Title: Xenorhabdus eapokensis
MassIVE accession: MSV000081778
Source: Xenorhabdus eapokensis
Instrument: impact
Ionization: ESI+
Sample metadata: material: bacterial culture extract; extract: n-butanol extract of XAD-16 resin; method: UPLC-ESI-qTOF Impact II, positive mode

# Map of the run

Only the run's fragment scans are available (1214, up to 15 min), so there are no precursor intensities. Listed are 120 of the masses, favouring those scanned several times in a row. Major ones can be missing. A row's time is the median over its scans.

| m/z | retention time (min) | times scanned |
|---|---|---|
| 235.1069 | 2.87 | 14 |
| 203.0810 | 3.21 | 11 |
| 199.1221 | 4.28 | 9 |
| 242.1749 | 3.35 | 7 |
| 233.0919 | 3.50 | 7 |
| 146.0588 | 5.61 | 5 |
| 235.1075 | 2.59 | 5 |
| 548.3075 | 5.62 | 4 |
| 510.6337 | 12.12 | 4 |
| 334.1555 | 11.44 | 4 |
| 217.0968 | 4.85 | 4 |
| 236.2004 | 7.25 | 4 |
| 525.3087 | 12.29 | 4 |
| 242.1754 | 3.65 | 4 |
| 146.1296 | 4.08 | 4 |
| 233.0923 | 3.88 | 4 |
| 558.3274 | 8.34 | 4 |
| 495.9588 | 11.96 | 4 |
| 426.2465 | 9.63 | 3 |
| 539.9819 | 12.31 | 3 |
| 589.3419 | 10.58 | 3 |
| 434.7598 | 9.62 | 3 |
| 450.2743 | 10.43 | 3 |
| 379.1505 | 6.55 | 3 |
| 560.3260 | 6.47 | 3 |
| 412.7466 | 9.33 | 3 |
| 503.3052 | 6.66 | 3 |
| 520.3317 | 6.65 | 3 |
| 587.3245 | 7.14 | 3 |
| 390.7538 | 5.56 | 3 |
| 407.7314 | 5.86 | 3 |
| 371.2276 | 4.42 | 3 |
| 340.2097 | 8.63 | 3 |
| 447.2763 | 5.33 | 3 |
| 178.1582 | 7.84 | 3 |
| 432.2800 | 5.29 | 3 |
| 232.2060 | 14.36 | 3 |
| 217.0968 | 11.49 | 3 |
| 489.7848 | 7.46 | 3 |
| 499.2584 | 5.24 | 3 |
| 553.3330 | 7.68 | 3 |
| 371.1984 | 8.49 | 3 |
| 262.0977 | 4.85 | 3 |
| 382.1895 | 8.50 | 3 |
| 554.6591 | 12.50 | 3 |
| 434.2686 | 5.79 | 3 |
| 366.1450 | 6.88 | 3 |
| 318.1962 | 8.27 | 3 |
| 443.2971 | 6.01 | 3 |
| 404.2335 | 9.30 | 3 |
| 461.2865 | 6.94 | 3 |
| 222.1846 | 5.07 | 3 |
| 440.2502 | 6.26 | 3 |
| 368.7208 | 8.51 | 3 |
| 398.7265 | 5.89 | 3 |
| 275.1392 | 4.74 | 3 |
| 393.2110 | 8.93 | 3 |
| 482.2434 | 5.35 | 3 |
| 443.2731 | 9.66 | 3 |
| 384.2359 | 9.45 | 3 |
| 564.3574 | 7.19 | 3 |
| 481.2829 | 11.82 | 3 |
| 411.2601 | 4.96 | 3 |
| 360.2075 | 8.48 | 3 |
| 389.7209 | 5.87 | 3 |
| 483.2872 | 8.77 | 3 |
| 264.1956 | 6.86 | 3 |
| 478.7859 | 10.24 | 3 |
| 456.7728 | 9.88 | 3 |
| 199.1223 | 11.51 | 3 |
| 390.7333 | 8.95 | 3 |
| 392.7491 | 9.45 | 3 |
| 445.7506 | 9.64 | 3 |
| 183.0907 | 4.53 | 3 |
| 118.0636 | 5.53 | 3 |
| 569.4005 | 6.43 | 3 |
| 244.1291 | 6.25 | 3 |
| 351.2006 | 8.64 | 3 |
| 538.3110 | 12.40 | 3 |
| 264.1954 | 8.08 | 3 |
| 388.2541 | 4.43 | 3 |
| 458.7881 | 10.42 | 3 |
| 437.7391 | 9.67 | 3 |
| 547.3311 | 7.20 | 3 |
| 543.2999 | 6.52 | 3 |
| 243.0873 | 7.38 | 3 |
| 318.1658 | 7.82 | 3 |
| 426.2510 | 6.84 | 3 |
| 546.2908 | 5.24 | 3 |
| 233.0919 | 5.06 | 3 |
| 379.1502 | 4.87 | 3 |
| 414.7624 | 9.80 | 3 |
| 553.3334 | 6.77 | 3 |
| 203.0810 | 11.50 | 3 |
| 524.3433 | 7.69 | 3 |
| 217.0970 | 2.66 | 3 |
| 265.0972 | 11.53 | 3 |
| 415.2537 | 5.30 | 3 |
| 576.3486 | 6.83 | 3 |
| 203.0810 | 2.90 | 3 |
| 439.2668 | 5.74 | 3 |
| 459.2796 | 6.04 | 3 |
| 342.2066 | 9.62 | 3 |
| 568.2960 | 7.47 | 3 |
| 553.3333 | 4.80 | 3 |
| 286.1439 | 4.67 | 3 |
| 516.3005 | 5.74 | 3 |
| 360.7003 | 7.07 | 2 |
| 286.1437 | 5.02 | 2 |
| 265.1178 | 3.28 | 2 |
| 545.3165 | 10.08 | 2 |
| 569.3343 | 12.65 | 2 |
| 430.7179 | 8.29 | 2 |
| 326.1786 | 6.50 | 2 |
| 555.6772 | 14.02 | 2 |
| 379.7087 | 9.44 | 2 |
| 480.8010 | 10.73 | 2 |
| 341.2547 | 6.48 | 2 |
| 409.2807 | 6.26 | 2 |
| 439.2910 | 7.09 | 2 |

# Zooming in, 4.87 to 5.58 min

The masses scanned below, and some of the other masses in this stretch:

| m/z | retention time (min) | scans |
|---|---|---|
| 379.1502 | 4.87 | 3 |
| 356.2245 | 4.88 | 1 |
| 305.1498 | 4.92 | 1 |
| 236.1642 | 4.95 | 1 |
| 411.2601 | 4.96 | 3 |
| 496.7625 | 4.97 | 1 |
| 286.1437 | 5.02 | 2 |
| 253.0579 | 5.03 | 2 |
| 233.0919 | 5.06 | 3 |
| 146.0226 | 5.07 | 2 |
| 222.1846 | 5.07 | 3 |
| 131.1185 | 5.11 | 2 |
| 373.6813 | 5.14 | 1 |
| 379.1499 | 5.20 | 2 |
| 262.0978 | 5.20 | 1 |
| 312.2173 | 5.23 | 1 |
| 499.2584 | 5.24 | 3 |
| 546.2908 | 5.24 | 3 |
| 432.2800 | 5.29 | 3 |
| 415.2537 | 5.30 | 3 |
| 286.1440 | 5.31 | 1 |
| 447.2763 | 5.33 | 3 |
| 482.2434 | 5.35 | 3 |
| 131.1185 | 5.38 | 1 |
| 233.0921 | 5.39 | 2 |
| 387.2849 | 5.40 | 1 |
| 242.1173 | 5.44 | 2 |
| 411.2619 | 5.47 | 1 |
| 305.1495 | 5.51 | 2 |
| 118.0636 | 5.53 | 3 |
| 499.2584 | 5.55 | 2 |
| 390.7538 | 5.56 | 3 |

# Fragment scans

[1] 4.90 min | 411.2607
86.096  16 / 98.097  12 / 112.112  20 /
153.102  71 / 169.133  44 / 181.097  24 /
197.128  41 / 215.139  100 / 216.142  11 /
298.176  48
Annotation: C20H35N4O5+; most likely C20H34N4O5 as [M+H]+. No structure assigned. Confidence 0.85.
Peaks: 298.176 C14H24N3O4+ loss of C6H11NO | 215.139 C10H19N2O3+ loss of C10H16N2O2 | 197.128 C10H17N2O2+ | 181.097 C9H13N2O2+ | 169.133 C9H17N2O+ | 153.102 C8H13N2O+ | 112.112 C7H14N+ | 98.097 C6H12N+ | 86.096 C5H12N+

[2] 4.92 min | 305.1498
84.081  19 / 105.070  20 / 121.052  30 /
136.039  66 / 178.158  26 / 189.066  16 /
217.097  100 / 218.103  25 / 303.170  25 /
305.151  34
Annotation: Likely calcium adduct ion: CaC13H26N2O2Na+. Confidence 0.52.

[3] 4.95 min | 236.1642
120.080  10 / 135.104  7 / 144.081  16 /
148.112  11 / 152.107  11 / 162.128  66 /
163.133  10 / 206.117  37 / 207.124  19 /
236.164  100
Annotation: C14H22NO2+; most likely C14H21NO2 as [M+H]+. No structure assigned. Confidence 0.72.
Peaks: 236.164 precursor | 206.117 C12H16NO2+ loss of C2H6 | 162.128 C11H16N+ loss of C3H6O2 | 152.107 C9H14NO+ loss of C5H8O | 148.112 C10H14N+ loss of C4H8O2 | 120.080 C8H10N+ loss of C6H12O2

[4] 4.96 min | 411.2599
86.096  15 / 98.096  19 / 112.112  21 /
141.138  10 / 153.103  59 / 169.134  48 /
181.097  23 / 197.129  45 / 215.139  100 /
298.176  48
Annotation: C20H35N4O5+; most likely C20H34N4O5 as [M+H]+. No structure assigned. Confidence 0.85.
Peaks: 298.176 C14H24N3O4+ loss of C6H11NO | 215.139 C10H19N2O3+ loss of C10H16N2O2 | 197.129 C10H17N2O2+ | 181.097 C9H13N2O2+ | 169.134 C9H17N2O+ | 153.103 C8H13N2O+ | 141.138 C8H17N2+ | 112.112 C7H14N+ | 98.096 C6H12N+ | 86.096 C5H12N+

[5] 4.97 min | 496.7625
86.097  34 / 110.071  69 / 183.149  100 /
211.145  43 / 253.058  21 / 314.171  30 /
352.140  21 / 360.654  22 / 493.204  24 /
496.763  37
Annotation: Fragments with one fitting formula: 86.097 C5H12N+. Commonly read as 86.097 (leucine or isoleucine immonium), though other structures fit.

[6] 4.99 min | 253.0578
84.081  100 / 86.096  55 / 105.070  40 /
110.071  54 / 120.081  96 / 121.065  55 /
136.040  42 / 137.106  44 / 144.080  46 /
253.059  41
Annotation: Fragments with one fitting formula: 86.096 C5H12N+, 84.081 C5H10N+. Commonly read as 86.096 (leucine or isoleucine immonium), 84.081 (lysine or pipecolate immonium), though other structures fit. Candidate ion formulas, none certain: C7H14N2O6P+ 0.09.

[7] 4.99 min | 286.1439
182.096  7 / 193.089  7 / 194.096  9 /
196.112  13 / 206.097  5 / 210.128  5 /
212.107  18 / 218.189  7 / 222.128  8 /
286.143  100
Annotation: C17H20NO3+; most likely C17H19NO3 as [M+H]+. No structure assigned. Confidence 0.84.
Peaks: 286.143 precursor | 222.128 C16H16N+ loss of CH2O2 + H2O | 212.107 C14H14NO+ loss of C3H6O2 | 210.128 C15H16N+ loss of C2H4O3 | 206.097 C15H12N+ | 196.112 C14H14N+ loss of C3H6O3 | 194.096 C14H12N+ loss of C3H8O3 | 182.096 C13H12N+ loss of C4H8O3

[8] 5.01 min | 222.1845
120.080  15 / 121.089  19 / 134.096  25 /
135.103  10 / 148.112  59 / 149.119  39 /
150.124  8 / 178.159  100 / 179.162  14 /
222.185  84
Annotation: Ion formula C14H24NO+; adduct and structure open. Confidence 1.00.
Peaks: 222.185 precursor | 178.159 C12H20N+ loss of C2H4O | 148.112 C10H14N+ loss of C4H10O | 120.080 C8H10N+ loss of C6H14O

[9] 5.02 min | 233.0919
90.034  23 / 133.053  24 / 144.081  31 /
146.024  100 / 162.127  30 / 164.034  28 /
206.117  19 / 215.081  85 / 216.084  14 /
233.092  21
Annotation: C12H13N2O3+; most likely C12H12N2O3 as [M+H]+. No structure assigned. Confidence 0.86.
Peaks: 233.092 precursor | 215.081 C12H11N2O2+ loss of H2O | 164.034 C8H6NO3+ loss of C4H7N | 90.034 C6H4N+ loss of C6H9NO3

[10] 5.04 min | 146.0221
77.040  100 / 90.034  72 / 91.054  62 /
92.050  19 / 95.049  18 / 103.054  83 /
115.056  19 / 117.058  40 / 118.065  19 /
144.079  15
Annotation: Ion formula C8H4NO2+; adduct and structure open. Possibly formed in the source. Much of the strong signal is not assigned to this ion.

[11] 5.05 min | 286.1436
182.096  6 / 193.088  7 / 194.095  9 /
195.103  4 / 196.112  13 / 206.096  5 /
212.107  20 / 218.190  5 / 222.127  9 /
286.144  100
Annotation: C17H20NO3+; most likely C17H19NO3 as [M+H]+. No structure assigned. Confidence 0.84.
Peaks: 286.144 precursor | 222.127 C16H16N+ loss of CH2O2 + H2O | 212.107 C14H14NO+ loss of C3H6O2 | 206.096 C15H12N+ | 196.112 C14H14N+ loss of C3H6O3 | 195.103 C11H15O3+ loss of C6H5N | 194.095 C14H12N+ loss of C3H8O3 | 182.096 C13H12N+ loss of C4H8O3

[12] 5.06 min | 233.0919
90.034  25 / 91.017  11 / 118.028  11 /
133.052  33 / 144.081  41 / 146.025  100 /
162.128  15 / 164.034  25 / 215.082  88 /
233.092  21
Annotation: C12H13N2O3+; most likely C12H12N2O3 as [M+H]+. No structure assigned. Confidence 0.86.
Peaks: 233.092 precursor | 215.082 C12H11N2O2+ loss of H2O | 164.034 C8H6NO3+ loss of C4H7N | 118.028 C7H4NO+ loss of C5H9NO2 | 90.034 C6H4N+ loss of C6H9NO3

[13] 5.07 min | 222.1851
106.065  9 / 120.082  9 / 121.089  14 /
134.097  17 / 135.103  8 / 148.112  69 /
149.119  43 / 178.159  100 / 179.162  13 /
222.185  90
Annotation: Ion formula C14H24NO+; adduct and structure open. Confidence 1.00.
Peaks: 222.185 precursor | 178.159 C12H20N+ loss of C2H4O | 148.112 C10H14N+ loss of C4H10O | 120.082 C8H10N+ loss of C6H14O | 106.065 C7H8N+ loss of C7H16O

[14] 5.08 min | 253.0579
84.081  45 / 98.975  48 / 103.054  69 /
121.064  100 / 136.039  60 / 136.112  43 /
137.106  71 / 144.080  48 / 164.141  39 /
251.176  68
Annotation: Fragments with one fitting formula: 84.081 C5H10N+. Commonly read as 84.081 (lysine or pipecolate immonium), though other structures fit.

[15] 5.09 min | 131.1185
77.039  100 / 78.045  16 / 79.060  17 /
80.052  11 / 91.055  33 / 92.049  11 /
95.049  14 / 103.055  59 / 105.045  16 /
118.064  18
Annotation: No confident match or formula.

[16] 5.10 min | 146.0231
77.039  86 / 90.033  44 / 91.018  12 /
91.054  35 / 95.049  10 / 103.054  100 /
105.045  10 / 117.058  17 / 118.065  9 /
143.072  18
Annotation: Ion formula C8H4NO2+; adduct and structure open. Possibly formed in the source. Much of the strong signal is not assigned to this ion.

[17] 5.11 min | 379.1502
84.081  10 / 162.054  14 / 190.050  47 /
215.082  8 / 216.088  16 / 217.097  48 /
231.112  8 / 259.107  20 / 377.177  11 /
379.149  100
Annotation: Mass differences fit C6H10O5 to 217.097. Fragments with one fitting formula: 84.081 C5H10N+. Commonly read as 84.081 (lysine or pipecolate immonium), though other structures fit. Candidate ion formulas, none certain: C18H23N2O7+ 0.31.

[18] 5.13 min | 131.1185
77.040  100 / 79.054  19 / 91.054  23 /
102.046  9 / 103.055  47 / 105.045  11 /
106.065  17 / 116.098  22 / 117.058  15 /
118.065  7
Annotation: Unknown.

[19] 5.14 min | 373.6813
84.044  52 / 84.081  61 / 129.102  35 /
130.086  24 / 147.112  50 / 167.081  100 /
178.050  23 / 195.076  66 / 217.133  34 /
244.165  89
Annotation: Fragments with one fitting formula: 84.081 C5H10N+. Commonly read as 84.081 (lysine or pipecolate immonium), though other structures fit.

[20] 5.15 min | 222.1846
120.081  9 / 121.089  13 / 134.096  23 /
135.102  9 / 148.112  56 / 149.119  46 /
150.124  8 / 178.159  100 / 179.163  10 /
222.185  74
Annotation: Ion formula C14H24NO+; adduct and structure open. Confidence 1.00.
Peaks: 222.185 precursor | 178.159 C12H20N+ loss of C2H4O | 148.112 C10H14N+ loss of C4H10O | 120.081 C8H10N+ loss of C6H14O

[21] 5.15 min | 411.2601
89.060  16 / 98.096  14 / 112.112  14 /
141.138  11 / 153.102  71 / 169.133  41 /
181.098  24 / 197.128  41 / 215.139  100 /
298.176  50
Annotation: C20H35N4O5+; most likely C20H34N4O5 as [M+H]+. No structure assigned. Confidence 0.85.
Peaks: 298.176 C14H24N3O4+ loss of C6H11NO | 215.139 C10H19N2O3+ loss of C10H16N2O2 | 197.128 C10H17N2O2+ | 181.098 C9H13N2O2+ | 169.133 C9H17N2O+ | 153.102 C8H13N2O+ | 141.138 C8H17N2+ | 112.112 C7H14N+ | 98.096 C6H12N+

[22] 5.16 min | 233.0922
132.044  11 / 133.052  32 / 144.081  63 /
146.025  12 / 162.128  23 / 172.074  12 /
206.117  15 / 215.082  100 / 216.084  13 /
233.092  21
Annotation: C12H13N2O3+; most likely C12H12N2O3 as [M+H]+. No structure assigned. Confidence 0.85.
Peaks: 233.092 precursor | 215.082 C12H11N2O2+ loss of H2O | 172.074 C11H10NO+ loss of CH3NO2 | 132.044 C8H6NO+ loss of C4H7NO2

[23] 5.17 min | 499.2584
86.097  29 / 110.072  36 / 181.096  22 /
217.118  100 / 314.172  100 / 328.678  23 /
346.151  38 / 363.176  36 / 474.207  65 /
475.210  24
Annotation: Fragments with one fitting formula: 86.097 C5H12N+. Commonly read as 86.097 (leucine or isoleucine immonium), though other structures fit.

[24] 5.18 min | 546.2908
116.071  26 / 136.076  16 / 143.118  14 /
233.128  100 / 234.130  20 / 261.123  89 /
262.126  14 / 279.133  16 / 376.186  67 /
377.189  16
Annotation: C27H40N5O7+; most likely C27H39N5O7 as [M+H]+. No structure assigned. Confidence 0.98. Class: Polypeptides.
Candidates for C27H39N5O7 [M+H]+, with the chance of each: 0.09 CC(N)C(=O)NC(C(=O)N1CCCC1C(=O)NC(Cc1ccc(O)cc1)C(=O)N1CCCC1C(=O)O)C(C)C | 0.03 CCC(C)C(NC(=O)CN)C(=O)N1CCCC1C(=O)NC(Cc1ccc(O)cc1)C(=O)N1CCCC1C(=O)O (in silico) | 0.88 something else
Peaks: 279.133 C14H19N2O4+ | 261.123 C14H17N2O3+ | 233.128 C13H17N2O2+ | 143.118 C7H15N2O+ | 136.076 C8H10NO+ | 116.071 C5H10NO2+

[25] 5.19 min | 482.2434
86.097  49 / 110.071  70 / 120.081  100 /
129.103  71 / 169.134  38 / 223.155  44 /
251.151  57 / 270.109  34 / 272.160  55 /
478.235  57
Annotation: Fragments with one fitting formula: 120.081 C8H10N+, 86.097 C5H12N+. Commonly read as 120.081 (phenylalanine immonium), 86.097 (leucine or isoleucine immonium), though other structures fit.

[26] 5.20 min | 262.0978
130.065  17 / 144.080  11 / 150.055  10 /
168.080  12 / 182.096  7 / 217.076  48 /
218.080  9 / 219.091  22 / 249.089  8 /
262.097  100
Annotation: Mass differences fit HNCO to 219.091, CH3NO to 217.076. Candidate ion formulas, none certain: C15H17ClNO+ 0.61. If right, neutral C15H16ClNO, [M+H]+. Assuming C15H17ClNO+: peaks explained: 219.091 C14H16Cl+, 217.076 C14H14Cl+, 182.096 C13H12N+, 168.080 C12H10N+, 130.065 C9H8N+.

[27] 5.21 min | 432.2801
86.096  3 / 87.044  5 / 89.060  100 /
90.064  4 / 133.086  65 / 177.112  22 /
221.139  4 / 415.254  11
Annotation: [M+NH4]+ of C18H38O10, probably Nonaethylene glycol, OCCOCCOCCOCCOCCOCCOCCOCCOCCO. Confidence 0.87. Class: Organooxygen compounds.
Candidates for C18H38O10 [M+NH4]+, with the chance of each: 0.87 Nonaethylene glycol, OCCOCCOCCOCCOCCOCCOCCOCCOCCO | 0.13 something else
Peaks: 415.254 C18H39O10+ loss of NH3 | 221.139 C10H21O5+ (piece *CCOCCOCCOCCOCCO) | 89.060 C4H9O2+ (piece *CCOCCO) | 87.044 C4H7O2+

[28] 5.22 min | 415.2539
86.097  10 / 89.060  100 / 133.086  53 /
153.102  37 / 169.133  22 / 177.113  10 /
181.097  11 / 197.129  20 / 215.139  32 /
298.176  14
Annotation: Elutes with scan 27, and together they fit one molecule, C18H38O10, as [M+NH4]+ there and [M+H]+ here. Going by this scan only: Fragments with one fitting formula: 89.060 C4H9O2+, 86.097 C5H12N+. Commonly read as 89.060 (polyethylene glycol unit), though other structures fit.

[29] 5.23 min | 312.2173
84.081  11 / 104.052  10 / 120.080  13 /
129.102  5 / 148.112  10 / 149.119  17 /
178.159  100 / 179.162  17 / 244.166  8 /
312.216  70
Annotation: Candidate ion formulas, none certain: C17H30NO4+ 0.53. Assuming C17H30NO4+: fragments: 178.159 C12H20N+, 148.112 C10H14N+, 120.080 C8H10N+, 84.081 C5H10N+.

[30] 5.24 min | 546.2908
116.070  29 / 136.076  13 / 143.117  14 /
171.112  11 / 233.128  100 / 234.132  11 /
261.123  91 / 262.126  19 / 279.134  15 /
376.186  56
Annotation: C27H40N5O7+; most likely C27H39N5O7 as [M+H]+. No structure assigned. Confidence 0.98. Class: Polypeptides.
Candidates for C27H39N5O7 [M+H]+, with the chance of each: 0.09 CC(N)C(=O)NC(C(=O)N1CCCC1C(=O)NC(Cc1ccc(O)cc1)C(=O)N1CCCC1C(=O)O)C(C)C | 0.03 CCC(C)C(NC(=O)CN)C(=O)N1CCCC1C(=O)NC(Cc1ccc(O)cc1)C(=O)N1CCCC1C(=O)O (in silico) | 0.88 something else
Peaks: 279.134 C14H19N2O4+ | 261.123 C14H17N2O3+ | 233.128 C13H17N2O2+ | 171.112 C8H15N2O2+ | 143.117 C7H15N2O+ | 136.076 C8H10NO+ | 116.070 C5H10NO2+

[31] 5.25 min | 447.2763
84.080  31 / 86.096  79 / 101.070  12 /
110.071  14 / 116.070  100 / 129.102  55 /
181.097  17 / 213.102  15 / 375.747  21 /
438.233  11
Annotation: Fragments with one fitting formula: 116.070 C5H10NO2+, 101.070 C4H9N2O+, 86.096 C5H12N+, 84.080 C5H10N+. Commonly read as 86.096 (leucine or isoleucine immonium), 84.080 (lysine or pipecolate immonium), though other structures fit.

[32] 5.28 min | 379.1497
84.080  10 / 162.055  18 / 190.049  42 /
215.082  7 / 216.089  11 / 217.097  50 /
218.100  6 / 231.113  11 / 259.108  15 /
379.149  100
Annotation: Mass differences fit C6H10O5 to 217.097. Candidate ion formulas, none certain: C18H23N2O7+ 0.51. If right, neutral C18H22N2O7, [M+H]+. Assuming C18H23N2O7+: fragment formulas: 259.108 C14H15N2O3+, 231.113 C13H15N2O2+, 217.097 C12H13N2O2+, 215.082 C12H11N2O2+, 190.049 C10H8NO3+, 162.055 C9H8NO2+, 84.080 C5H10N+.

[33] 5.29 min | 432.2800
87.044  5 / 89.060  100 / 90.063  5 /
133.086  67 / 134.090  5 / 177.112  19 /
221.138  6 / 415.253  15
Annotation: [M+NH4]+ of C18H38O10, probably Nonaethylene glycol, OCCOCCOCCOCCOCCOCCOCCOCCOCCO. Confidence 0.88. Class: Organooxygen compounds.
Candidates for C18H38O10 [M+NH4]+, with the chance of each: 0.88 Nonaethylene glycol, OCCOCCOCCOCCOCCOCCOCCOCCOCCO | 0.12 something else
Peaks: 415.253 C18H39O10+ loss of NH3 | 221.138 C10H21O5+ (piece *CCOCCOCCOCCOCCO) | 89.060 C4H9O2+ (piece *CCOCCO) | 87.044 C4H7O2+

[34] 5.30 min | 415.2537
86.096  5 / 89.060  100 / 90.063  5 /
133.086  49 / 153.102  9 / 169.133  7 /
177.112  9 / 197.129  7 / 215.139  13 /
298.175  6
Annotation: Appears at about the same time as scan 27, and together they fit one molecule, C18H38O10, as [M+NH4]+ there and [M+H]+ here. [M+H]+ of C18H38O10, probably Nonaethylene glycol, OCCOCCOCCOCCOCCOCCOCCOCCOCCO. Confidence 0.87. Class: Organooxygen compounds.
Candidates for C18H38O10 [M+H]+, with the chance of each: 0.87 Nonaethylene glycol, OCCOCCOCCOCCOCCOCCOCCOCCOCCO | 0.13 something else
Peaks: 89.060 C4H9O2+ (piece *CCOCCO)

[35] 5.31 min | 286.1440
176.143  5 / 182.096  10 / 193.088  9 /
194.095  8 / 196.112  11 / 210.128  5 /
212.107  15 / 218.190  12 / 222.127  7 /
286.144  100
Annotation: C17H20NO3+; most likely C17H19NO3 as [M+H]+. No structure assigned. Confidence 0.83.
Peaks: 286.144 precursor | 222.127 C16H16N+ loss of CH2O2 + H2O | 212.107 C14H14NO+ loss of C3H6O2 | 210.128 C15H16N+ loss of C2H4O3 | 196.112 C14H14N+ loss of C3H6O3 | 194.095 C14H12N+ loss of C3H8O3 | 182.096 C13H12N+ loss of C4H8O3

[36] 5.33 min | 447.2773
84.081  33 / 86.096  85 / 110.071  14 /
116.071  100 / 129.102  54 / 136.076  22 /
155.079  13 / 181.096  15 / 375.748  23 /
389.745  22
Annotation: Fragments with one fitting formula: 116.071 C5H10NO2+, 86.096 C5H12N+, 84.081 C5H10N+. Commonly read as 86.096 (leucine or isoleucine immonium), 84.081 (lysine or pipecolate immonium), though other structures fit.

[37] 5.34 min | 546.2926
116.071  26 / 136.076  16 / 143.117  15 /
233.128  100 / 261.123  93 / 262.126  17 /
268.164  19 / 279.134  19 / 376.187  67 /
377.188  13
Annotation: C27H40N5O7+; most likely C27H39N5O7 as [M+H]+. No structure assigned. Confidence 0.99. Class: Polypeptides.
Candidates for C27H39N5O7 [M+H]+, with the chance of each: 0.09 CC(N)C(=O)NC(C(=O)N1CCCC1C(=O)NC(Cc1ccc(O)cc1)C(=O)N1CCCC1C(=O)O)C(C)C | 0.03 CCC(C)C(NC(=O)CN)C(=O)N1CCCC1C(=O)NC(Cc1ccc(O)cc1)C(=O)N1CCCC1C(=O)O (in silico) | 0.88 something else
Peaks: 279.134 C14H19N2O4+ | 268.164 C13H22N3O3+ | 261.123 C14H17N2O3+ | 233.128 C13H17N2O2+ | 143.117 C7H15N2O+ | 136.076 C8H10NO+ | 116.071 C5H10NO2+

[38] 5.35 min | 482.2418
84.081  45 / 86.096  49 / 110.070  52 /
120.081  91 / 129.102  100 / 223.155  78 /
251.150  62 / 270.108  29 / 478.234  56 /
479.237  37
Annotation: Fragments with one fitting formula: 120.081 C8H10N+, 86.096 C5H12N+, 84.081 C5H10N+. Commonly read as 120.081 (phenylalanine immonium), 86.096 (leucine or isoleucine immonium), 84.081 (lysine or pipecolate immonium), though other structures fit.

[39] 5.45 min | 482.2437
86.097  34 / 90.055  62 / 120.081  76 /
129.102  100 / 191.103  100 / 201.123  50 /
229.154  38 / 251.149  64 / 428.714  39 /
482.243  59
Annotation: Fragments with one fitting formula: 90.055 C3H8NO2+, 86.097 C5H12N+. Commonly read as 86.097 (leucine or isoleucine immonium), though other structures fit.

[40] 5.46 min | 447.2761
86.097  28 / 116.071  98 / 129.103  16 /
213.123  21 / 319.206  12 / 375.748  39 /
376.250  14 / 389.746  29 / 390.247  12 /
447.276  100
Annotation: Fragments with one fitting formula: 116.071 C5H10NO2+, 86.097 C5H12N+. Commonly read as 86.097 (leucine or isoleucine immonium), though other structures fit.

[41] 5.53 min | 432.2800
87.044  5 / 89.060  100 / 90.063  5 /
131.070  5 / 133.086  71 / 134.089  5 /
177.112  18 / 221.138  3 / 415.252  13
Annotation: [M+NH4]+ of C18H38O10, probably Nonaethylene glycol, OCCOCCOCCOCCOCCOCCOCCOCCOCCO. Confidence 0.88. Class: Organooxygen compounds.
Candidates for C18H38O10 [M+NH4]+, with the chance of each: 0.88 Nonaethylene glycol, OCCOCCOCCOCCOCCOCCOCCOCCOCCO | 0.12 something else
Peaks: 415.252 C18H39O10+ loss of NH3 | 89.060 C4H9O2+ (piece *CCOCCO) | 87.044 C4H7O2+

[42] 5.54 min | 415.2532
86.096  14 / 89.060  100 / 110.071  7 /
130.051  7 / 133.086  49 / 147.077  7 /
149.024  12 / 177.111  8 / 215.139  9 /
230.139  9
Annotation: This mass peaks at the same time as that of scan 27, and together they fit one molecule, C18H38O10, as [M+NH4]+ there and [M+H]+ here. From this scan alone: Fragments with one fitting formula: 89.060 C4H9O2+, 86.096 C5H12N+. Commonly read as 89.060 (polyethylene glycol unit), though other structures fit.

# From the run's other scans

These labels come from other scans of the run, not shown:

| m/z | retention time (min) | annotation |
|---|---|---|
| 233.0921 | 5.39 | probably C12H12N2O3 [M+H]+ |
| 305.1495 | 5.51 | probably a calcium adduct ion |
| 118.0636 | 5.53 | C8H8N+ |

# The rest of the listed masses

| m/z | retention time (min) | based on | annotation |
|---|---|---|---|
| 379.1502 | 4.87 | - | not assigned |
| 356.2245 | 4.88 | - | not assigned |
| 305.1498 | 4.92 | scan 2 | probably a calcium adduct ion |
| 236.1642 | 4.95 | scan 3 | probably C14H21NO2 [M+H]+ |
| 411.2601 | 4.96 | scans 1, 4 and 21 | probably C20H34N4O5 [M+H]+ |
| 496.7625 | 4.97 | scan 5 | not assigned |
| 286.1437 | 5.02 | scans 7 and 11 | probably C17H19NO3 [M+H]+ |
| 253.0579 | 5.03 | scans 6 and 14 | not assigned |
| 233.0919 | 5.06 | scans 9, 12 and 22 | probably C12H12N2O3 [M+H]+ |
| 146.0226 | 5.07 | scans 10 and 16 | probably C8H4NO2+ (the spectrum may be mixed) |
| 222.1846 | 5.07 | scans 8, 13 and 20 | C14H24NO+ |
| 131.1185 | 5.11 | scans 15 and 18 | not assigned |
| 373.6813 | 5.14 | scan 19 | not assigned |
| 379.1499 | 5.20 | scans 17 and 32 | not assigned |
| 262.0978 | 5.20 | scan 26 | not assigned |
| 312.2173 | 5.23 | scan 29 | not assigned |
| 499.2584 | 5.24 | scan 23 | not assigned |
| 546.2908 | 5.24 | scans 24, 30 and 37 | probably C27H39N5O7 [M+H]+ |
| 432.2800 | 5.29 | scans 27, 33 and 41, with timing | probably [M+NH4]+ of the molecule that gives 415.2537 (likely Nonaethylene glycol), usually a lab contaminant |
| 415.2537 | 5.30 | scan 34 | likely Nonaethylene glycol, C18H38O10 [M+H]+, usually a lab contaminant |
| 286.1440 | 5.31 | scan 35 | probably C17H19NO3 [M+H]+ |
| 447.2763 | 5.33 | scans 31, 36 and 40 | not assigned |
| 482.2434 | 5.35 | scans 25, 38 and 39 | not assigned |
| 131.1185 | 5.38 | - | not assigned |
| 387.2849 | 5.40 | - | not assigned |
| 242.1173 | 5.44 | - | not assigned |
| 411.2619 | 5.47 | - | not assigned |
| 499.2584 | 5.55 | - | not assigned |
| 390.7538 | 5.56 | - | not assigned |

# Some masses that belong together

- At 5.30 min, 2 masses probably come from one molecule, likely Nonaethylene glycol (C18H38O10), usually a lab contaminant: 415.2537 [M+H]+ and 432.2800 [M+NH4]+.